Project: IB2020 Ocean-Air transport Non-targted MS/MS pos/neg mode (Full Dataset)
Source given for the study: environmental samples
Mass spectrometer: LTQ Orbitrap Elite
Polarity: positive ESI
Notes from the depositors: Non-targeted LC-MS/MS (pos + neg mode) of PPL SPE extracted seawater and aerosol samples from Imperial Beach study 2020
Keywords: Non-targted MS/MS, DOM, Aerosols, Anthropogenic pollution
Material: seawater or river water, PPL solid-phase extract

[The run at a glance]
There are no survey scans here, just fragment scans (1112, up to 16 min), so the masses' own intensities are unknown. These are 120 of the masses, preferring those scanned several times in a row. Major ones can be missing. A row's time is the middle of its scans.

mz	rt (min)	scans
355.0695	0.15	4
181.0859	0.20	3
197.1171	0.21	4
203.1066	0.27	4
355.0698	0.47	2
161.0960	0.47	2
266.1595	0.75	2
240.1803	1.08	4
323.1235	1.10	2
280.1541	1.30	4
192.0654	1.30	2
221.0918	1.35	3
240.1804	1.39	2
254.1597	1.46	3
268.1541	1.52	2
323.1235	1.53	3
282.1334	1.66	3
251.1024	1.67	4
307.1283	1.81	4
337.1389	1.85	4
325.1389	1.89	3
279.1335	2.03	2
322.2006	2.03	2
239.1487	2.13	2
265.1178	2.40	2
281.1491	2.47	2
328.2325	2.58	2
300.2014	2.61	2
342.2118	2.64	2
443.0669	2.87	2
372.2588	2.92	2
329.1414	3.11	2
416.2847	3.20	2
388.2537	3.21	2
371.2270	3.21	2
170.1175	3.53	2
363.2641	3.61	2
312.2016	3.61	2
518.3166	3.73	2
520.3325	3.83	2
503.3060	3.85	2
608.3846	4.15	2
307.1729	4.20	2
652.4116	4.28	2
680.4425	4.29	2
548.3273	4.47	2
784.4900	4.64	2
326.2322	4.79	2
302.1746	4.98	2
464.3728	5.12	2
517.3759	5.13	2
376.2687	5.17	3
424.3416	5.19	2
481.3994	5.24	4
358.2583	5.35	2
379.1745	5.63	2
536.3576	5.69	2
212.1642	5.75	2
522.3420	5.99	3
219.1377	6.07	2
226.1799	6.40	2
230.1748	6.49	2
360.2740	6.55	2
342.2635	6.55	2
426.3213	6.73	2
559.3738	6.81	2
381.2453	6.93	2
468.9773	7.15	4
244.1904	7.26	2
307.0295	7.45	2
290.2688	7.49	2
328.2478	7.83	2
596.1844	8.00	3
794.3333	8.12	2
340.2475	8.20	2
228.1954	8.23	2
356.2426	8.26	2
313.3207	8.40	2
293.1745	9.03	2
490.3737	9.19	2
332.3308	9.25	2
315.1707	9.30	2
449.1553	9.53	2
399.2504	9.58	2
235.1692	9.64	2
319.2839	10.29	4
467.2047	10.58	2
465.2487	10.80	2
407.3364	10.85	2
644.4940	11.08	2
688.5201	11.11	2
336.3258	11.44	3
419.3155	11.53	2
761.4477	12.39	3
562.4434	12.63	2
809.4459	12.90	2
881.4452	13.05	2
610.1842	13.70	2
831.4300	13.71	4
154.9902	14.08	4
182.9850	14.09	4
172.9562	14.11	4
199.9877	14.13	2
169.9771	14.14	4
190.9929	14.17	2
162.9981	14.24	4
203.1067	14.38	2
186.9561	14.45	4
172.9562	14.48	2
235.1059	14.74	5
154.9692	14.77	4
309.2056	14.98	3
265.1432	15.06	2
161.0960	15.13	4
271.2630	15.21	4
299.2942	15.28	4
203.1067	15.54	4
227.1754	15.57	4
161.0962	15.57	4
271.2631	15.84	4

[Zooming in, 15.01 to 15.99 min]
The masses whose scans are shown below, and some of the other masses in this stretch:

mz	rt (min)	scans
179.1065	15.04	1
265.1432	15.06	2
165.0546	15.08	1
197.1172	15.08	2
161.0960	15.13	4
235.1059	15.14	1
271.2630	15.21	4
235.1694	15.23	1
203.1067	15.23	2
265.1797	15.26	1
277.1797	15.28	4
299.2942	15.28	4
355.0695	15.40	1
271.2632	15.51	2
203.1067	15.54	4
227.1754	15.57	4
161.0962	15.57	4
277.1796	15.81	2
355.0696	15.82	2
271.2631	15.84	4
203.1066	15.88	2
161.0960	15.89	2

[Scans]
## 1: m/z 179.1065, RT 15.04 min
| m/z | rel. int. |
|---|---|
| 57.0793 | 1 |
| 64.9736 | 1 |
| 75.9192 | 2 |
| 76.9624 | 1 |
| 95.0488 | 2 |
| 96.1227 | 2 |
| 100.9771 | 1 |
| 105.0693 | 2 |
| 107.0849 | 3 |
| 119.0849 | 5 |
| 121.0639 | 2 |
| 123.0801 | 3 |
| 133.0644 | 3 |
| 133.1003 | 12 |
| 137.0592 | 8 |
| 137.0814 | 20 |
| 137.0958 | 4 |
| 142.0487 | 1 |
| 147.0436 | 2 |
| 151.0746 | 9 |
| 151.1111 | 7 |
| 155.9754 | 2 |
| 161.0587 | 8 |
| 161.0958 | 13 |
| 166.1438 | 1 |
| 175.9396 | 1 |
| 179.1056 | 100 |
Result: Composition C11H15O2+; not identified further. Estimated probability 1.00.
Peak assignments: 179.1056 C11H15O2+ (precursor); 161.0958 C11H13O+ (loss of H2O); 151.1111 C10H15O+ (loss of CO); 151.0746 C9H11O2+ (loss of C2H4); 137.0958 C9H13O+ (loss of C2H2O); 137.0592 C8H9O2+ (loss of C3H6); 133.1003 C10H13+ (loss of CH2O2); 133.0644 C9H9O+ (loss of C2H6O); 123.0801 C8H11O+ (loss of C3H4O); 121.0639 C8H9O+ (loss of C3H6O); 119.0849 C9H11+ (loss of C2H4O2); 107.0849 C8H11+ (loss of C3H4O2); 105.0693 C8H9+ (loss of C3H6O2); 95.0488 C6H7O+ (loss of C5H8O)

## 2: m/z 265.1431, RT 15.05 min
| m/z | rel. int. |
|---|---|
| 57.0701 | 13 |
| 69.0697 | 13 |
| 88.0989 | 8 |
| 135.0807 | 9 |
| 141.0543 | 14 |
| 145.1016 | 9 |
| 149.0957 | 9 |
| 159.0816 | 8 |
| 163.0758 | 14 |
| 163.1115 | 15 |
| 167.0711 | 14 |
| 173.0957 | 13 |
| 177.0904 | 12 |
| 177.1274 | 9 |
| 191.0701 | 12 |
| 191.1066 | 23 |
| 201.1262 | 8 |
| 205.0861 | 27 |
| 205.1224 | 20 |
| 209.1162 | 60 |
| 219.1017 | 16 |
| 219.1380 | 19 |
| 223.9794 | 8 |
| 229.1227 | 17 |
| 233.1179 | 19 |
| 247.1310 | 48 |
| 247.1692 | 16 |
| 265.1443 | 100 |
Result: Ion C15H21O4+, likely [M+H]+ of C15H20O4; structure open. Estimated probability 0.84.
Peak assignments: 265.1443 C15H21O4+ (precursor); 247.1310 C15H19O3+ (loss of H2O); 209.1162 C12H17O3+ (loss of C3H4O); 201.1262 C14H17O+ (loss of CH2O2 + H2O); 191.1066 C12H15O2+ (loss of C3H6O2); 191.0701 C11H11O3+ (loss of C4H10O); 177.1274 C12H17O+ (loss of C3H4O3); 177.0904 C11H13O2+ (loss of C4H8O2); 173.0957 C12H13O+ (loss of C3H8O3); 163.1115 C11H15O+; 149.0957 C10H13O+; 141.0543 C7H9O3+; 135.0807 C9H11O+; 69.0697 C5H9+; 57.0701 C4H9+

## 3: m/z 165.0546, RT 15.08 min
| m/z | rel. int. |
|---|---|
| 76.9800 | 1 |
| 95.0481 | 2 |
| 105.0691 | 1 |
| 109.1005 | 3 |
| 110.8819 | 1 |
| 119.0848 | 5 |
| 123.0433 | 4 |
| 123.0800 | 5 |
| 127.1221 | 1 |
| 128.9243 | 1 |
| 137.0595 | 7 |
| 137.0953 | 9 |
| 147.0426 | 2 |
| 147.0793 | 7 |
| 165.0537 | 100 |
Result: Best ion formula, uncertain: C9H9O3+.

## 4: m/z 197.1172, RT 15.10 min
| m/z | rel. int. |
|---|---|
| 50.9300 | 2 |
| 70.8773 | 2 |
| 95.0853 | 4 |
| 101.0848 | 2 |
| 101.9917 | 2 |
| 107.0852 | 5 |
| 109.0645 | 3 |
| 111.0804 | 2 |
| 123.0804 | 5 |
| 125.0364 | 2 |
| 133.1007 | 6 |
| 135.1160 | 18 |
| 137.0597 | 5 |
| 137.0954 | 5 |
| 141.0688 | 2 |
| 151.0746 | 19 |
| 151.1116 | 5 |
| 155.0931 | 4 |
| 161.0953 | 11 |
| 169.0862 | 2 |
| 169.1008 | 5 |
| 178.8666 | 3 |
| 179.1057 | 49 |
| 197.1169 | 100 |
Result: [M+H]+ of C11H16O3. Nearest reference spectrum Loliolide, CC1(C)CC(O)CC2(C)OC(=O)C=C12; the fit is partial, so an isomer is as likely. Compound class: Organoheterocyclic compounds / Benzofurans.
Peak assignments: 197.1169 C11H17O3+ (precursor); 179.1057 C11H15O2+ (loss of H2O); 161.0953 C11H13O+ (loss of 2 H2O); 151.1116 C10H15O+ (loss of CH2O2); 151.0746 C9H11O2+ (loss of C2H6O); 137.0954 C9H13O+ (loss of C2H4O2); 137.0597 C8H9O2+ (loss of C3H8O); 135.1160 C10H15+ (loss of CH2O3); 133.1007 C10H13+ (loss of CH2O2 + H2O); 123.0804 C8H11O+ (loss of C3H6O2); 109.0645 C7H9O+ (loss of C4H8O2); 107.0852 C8H11+ (loss of C3H6O3); 95.0853 C7H11+

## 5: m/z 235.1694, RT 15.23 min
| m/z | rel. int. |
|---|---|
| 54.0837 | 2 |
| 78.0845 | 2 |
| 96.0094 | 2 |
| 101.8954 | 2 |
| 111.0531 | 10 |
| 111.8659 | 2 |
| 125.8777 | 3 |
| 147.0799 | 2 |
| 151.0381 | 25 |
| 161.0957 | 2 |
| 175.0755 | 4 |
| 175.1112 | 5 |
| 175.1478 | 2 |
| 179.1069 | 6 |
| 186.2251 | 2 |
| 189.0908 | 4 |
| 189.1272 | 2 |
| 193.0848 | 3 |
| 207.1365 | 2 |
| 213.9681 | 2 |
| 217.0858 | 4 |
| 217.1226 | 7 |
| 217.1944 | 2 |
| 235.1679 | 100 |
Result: Composition C15H23O2+; not identified further. A better scan would help confirm this.

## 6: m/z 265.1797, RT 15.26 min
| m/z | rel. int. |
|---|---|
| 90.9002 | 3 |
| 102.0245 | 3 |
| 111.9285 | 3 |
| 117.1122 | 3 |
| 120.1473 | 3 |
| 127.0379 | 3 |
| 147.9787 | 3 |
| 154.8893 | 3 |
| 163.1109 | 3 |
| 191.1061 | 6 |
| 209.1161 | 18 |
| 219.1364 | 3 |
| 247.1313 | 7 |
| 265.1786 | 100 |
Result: Best ion formula, uncertain: C16H25O3+. Estimated probability 0.85.
Peak assignments: 265.1786 C16H25O3+ (precursor); 219.1364 C14H19O2+ (loss of C2H6O); 209.1161 C12H17O3+ (loss of C4H8); 191.1061 C12H15O2+ (loss of C4H10O); 163.1109 C11H15O+; 127.0379 C6H7O3+
Candidates for C16H24O3 [M+H]+, with the chance of each: 0.13 butyl 2-(cyclohexen-1-ylmethylidene)-3-oxopentanoate, CCCCOC(=O)C(=CC1=CCCCC1)C(=O)CC; 0.05 Pestalotheol H, CC(C)=CCC1=CC2OC(C(C)(C)O)CC2CC1=O; 0.82 something else

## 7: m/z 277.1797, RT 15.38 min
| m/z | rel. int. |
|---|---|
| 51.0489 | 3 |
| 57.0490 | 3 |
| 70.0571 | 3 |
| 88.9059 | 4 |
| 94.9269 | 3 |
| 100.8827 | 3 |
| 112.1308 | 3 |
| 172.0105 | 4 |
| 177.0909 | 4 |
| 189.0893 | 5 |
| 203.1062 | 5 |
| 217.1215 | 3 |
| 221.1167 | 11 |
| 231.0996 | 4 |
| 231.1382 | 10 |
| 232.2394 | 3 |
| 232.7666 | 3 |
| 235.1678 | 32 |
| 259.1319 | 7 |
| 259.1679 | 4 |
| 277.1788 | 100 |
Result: Best ion formula, uncertain: C17H25O3+. A better scan would help confirm this. Estimated probability 0.90.
Peak assignments: 277.1788 C17H25O3+ (precursor); 259.1679 C17H23O2+ (loss of H2O); 235.1678 C15H23O2+ (loss of C2H2O); 221.1167 C13H17O3+ (loss of C4H8); 217.1215 C14H17O2+ (loss of C3H8O); 203.1062 C13H15O2+ (loss of C4H10O); 189.0893 C12H13O2+ (loss of C5H12O); 177.0909 C11H13O2+
Candidates for C17H24O3 [M+H]+, with the chance of each: 0.09 CC1=C(C2=C(O)CC(C)(C)CC2=O)C(C)(C)CC(=O)C1; 0.05 (2,6-ditert-butyl-4-formylphenyl) acetate, CC(=O)Oc1c(C(C)(C)C)cc(C=O)cc1C(C)(C)C; 0.86 something else

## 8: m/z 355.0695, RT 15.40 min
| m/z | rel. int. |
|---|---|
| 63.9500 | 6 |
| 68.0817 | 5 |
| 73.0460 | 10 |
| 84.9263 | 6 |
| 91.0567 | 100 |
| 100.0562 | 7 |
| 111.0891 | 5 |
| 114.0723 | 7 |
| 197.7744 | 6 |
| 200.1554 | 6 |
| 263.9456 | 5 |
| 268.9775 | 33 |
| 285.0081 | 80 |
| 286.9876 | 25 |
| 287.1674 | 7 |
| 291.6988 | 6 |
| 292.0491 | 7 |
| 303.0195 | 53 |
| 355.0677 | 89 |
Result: Likely siloxane background ion. A better scan would help confirm this. Estimated probability 0.93.

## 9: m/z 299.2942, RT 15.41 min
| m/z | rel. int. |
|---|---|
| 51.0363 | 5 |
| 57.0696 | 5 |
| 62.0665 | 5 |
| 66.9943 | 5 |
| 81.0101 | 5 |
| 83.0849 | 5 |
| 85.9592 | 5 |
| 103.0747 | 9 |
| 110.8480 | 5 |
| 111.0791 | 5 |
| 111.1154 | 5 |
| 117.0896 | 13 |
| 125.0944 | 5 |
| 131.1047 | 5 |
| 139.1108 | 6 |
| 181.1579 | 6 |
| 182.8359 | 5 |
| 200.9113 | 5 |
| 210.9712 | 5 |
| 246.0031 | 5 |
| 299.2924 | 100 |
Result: Ion C19H39O2+, likely [M+H]+ of C19H38O2; structure open.

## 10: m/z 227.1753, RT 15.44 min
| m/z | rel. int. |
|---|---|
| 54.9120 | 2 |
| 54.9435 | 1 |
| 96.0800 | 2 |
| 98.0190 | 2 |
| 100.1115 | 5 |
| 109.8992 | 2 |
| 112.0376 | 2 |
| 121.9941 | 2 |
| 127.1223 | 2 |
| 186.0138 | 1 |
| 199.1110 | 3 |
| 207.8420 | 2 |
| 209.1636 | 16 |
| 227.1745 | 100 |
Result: Ion C12H23N2O2+, likely [M+H]+ of C12H22N2O2; structure open. A better scan would help confirm this. Estimated probability 0.72.
Peak assignments: 227.1745 C12H23N2O2+ (precursor); 209.1636 C12H21N2O+ (loss of H2O); 127.1223 C7H15N2+; 100.1115 C6H14N+; 96.0800 C6H10N+
Candidates for C12H22N2O2 [M+H]+, with the chance of each: 0.20 1,8-diazacyclotetradeca-7,14-diene-7,14-diol, OC1=NCCCCCC(O)=NCCCCC1; 0.04 1,8-diazacyclotetradecane-2,7-dione, O=C1CCCCC(=O)NCCCCCCN1; 0.76 something else

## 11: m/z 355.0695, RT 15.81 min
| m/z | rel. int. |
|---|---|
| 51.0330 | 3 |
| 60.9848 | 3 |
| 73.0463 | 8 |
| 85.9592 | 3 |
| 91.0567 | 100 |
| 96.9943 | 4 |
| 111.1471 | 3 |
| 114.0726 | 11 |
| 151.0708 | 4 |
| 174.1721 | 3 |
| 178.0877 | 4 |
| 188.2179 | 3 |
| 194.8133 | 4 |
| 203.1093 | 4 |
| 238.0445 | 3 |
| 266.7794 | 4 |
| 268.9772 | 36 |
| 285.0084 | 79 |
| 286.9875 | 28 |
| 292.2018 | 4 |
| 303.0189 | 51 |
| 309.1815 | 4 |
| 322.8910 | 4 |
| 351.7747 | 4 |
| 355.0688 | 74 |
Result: Likely siloxane background ion. A better scan would help confirm this. Estimated probability 0.93.

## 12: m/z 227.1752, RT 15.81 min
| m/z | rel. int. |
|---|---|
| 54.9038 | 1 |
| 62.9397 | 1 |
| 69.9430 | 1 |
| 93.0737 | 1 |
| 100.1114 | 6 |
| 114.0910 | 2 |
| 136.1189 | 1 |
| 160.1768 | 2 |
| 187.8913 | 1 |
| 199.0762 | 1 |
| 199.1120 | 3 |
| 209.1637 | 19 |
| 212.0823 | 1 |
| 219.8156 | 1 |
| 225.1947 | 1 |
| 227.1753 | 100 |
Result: Composition C12H23N2O2+; not identified further. A better scan would help confirm this. Estimated probability 0.97.
Peak assignments: 227.1753 C12H23N2O2+ (precursor); 209.1637 C12H21N2O+ (loss of H2O); 114.0910 C6H12NO+; 100.1114 C6H14N+

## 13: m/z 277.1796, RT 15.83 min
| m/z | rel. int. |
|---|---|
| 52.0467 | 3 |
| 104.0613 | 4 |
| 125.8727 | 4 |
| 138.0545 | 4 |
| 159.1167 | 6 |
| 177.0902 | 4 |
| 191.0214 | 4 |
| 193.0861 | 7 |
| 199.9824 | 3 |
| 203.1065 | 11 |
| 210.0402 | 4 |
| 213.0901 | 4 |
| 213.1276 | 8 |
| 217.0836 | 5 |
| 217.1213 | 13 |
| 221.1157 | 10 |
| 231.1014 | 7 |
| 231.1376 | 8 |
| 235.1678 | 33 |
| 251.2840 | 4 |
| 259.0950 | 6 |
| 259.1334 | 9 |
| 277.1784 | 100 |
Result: Composition C17H25O3+; not identified further. A better scan would help confirm this. Estimated probability 0.96.
Peak assignments: 277.1784 C17H25O3+ (precursor); 235.1678 C15H23O2+ (loss of C2H2O); 231.1376 C15H19O2+ (loss of C2H6O); 221.1157 C13H17O3+ (loss of C4H8); 217.1213 C14H17O2+ (loss of C3H8O); 203.1065 C13H15O2+ (loss of C4H10O); 177.0902 C11H13O2+; 159.1167 C12H15+; 104.0613 C8H8+•

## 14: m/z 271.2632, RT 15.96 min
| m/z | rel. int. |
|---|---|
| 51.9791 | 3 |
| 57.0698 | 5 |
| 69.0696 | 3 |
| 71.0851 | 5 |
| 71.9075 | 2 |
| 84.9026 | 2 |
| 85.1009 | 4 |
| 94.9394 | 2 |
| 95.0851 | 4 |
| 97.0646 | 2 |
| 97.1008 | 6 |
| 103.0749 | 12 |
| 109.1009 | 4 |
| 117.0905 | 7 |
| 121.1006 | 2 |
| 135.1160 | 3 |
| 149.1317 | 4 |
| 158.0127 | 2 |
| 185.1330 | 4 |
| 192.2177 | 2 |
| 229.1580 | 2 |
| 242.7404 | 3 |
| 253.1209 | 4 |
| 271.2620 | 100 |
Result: Ion C17H35O2+, likely [M+H]+ of C17H34O2; structure open. Estimated probability 0.86. Likely class: Fatty Acyls.
Peak assignments: 271.2620 C17H35O2+ (precursor); 149.1317 C11H17+; 135.1160 C10H15+; 121.1006 C9H13+; 117.0905 C6H13O2+; 109.1009 C8H13+; 103.0749 C5H11O2+; 97.1008 C7H13+; 97.0646 C6H9O+; 95.0851 C7H11+; 85.1009 C6H13+; 71.0851 C5H11+; 69.0696 C5H9+; 57.0698 C4H9+
Candidates for C17H34O2 [M+H]+, with the chance of each: 0.13 Methyl hexadecanoate, CCCCCCCCCCCCCCCC(=O)OC; 0.87 something else

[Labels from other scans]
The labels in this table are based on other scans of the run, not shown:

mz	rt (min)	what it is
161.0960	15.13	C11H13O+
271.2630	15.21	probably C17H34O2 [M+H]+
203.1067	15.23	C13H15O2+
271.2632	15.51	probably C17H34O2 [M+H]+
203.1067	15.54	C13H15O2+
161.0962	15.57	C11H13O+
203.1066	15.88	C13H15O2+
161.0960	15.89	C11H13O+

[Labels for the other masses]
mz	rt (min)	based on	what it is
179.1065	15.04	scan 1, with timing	probably [M+H-H2O]+ of the molecule that gives 197.1172 (tentatively Loliolide or an isomer)
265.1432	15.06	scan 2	probably C15H20O4 [M+H]+
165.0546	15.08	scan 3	tentatively C9H9O3+
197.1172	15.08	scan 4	tentatively Loliolide or an isomer, C11H16O3 [M+H]+
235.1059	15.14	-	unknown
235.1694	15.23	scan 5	probably C15H23O2+
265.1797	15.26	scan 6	tentatively C16H25O3+
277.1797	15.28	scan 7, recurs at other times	tentatively C17H25O3+ (perhaps background, or a peak's tail)
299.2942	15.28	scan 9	probably C19H38O2 [M+H]+
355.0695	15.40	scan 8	probably a siloxane background ion
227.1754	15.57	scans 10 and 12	probably C12H22N2O2 [M+H]+
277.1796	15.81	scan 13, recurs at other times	probably C17H25O3+ (perhaps background, or a peak's tail)
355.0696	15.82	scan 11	probably a siloxane background ion
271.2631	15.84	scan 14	probably C17H34O2 [M+H]+

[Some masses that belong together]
- At 15.08 min, 2 masses probably come from one molecule, tentatively Loliolide or an isomer (C11H16O3): 197.1172 [M+H]+ and 179.1065 [M+H-H2O]+.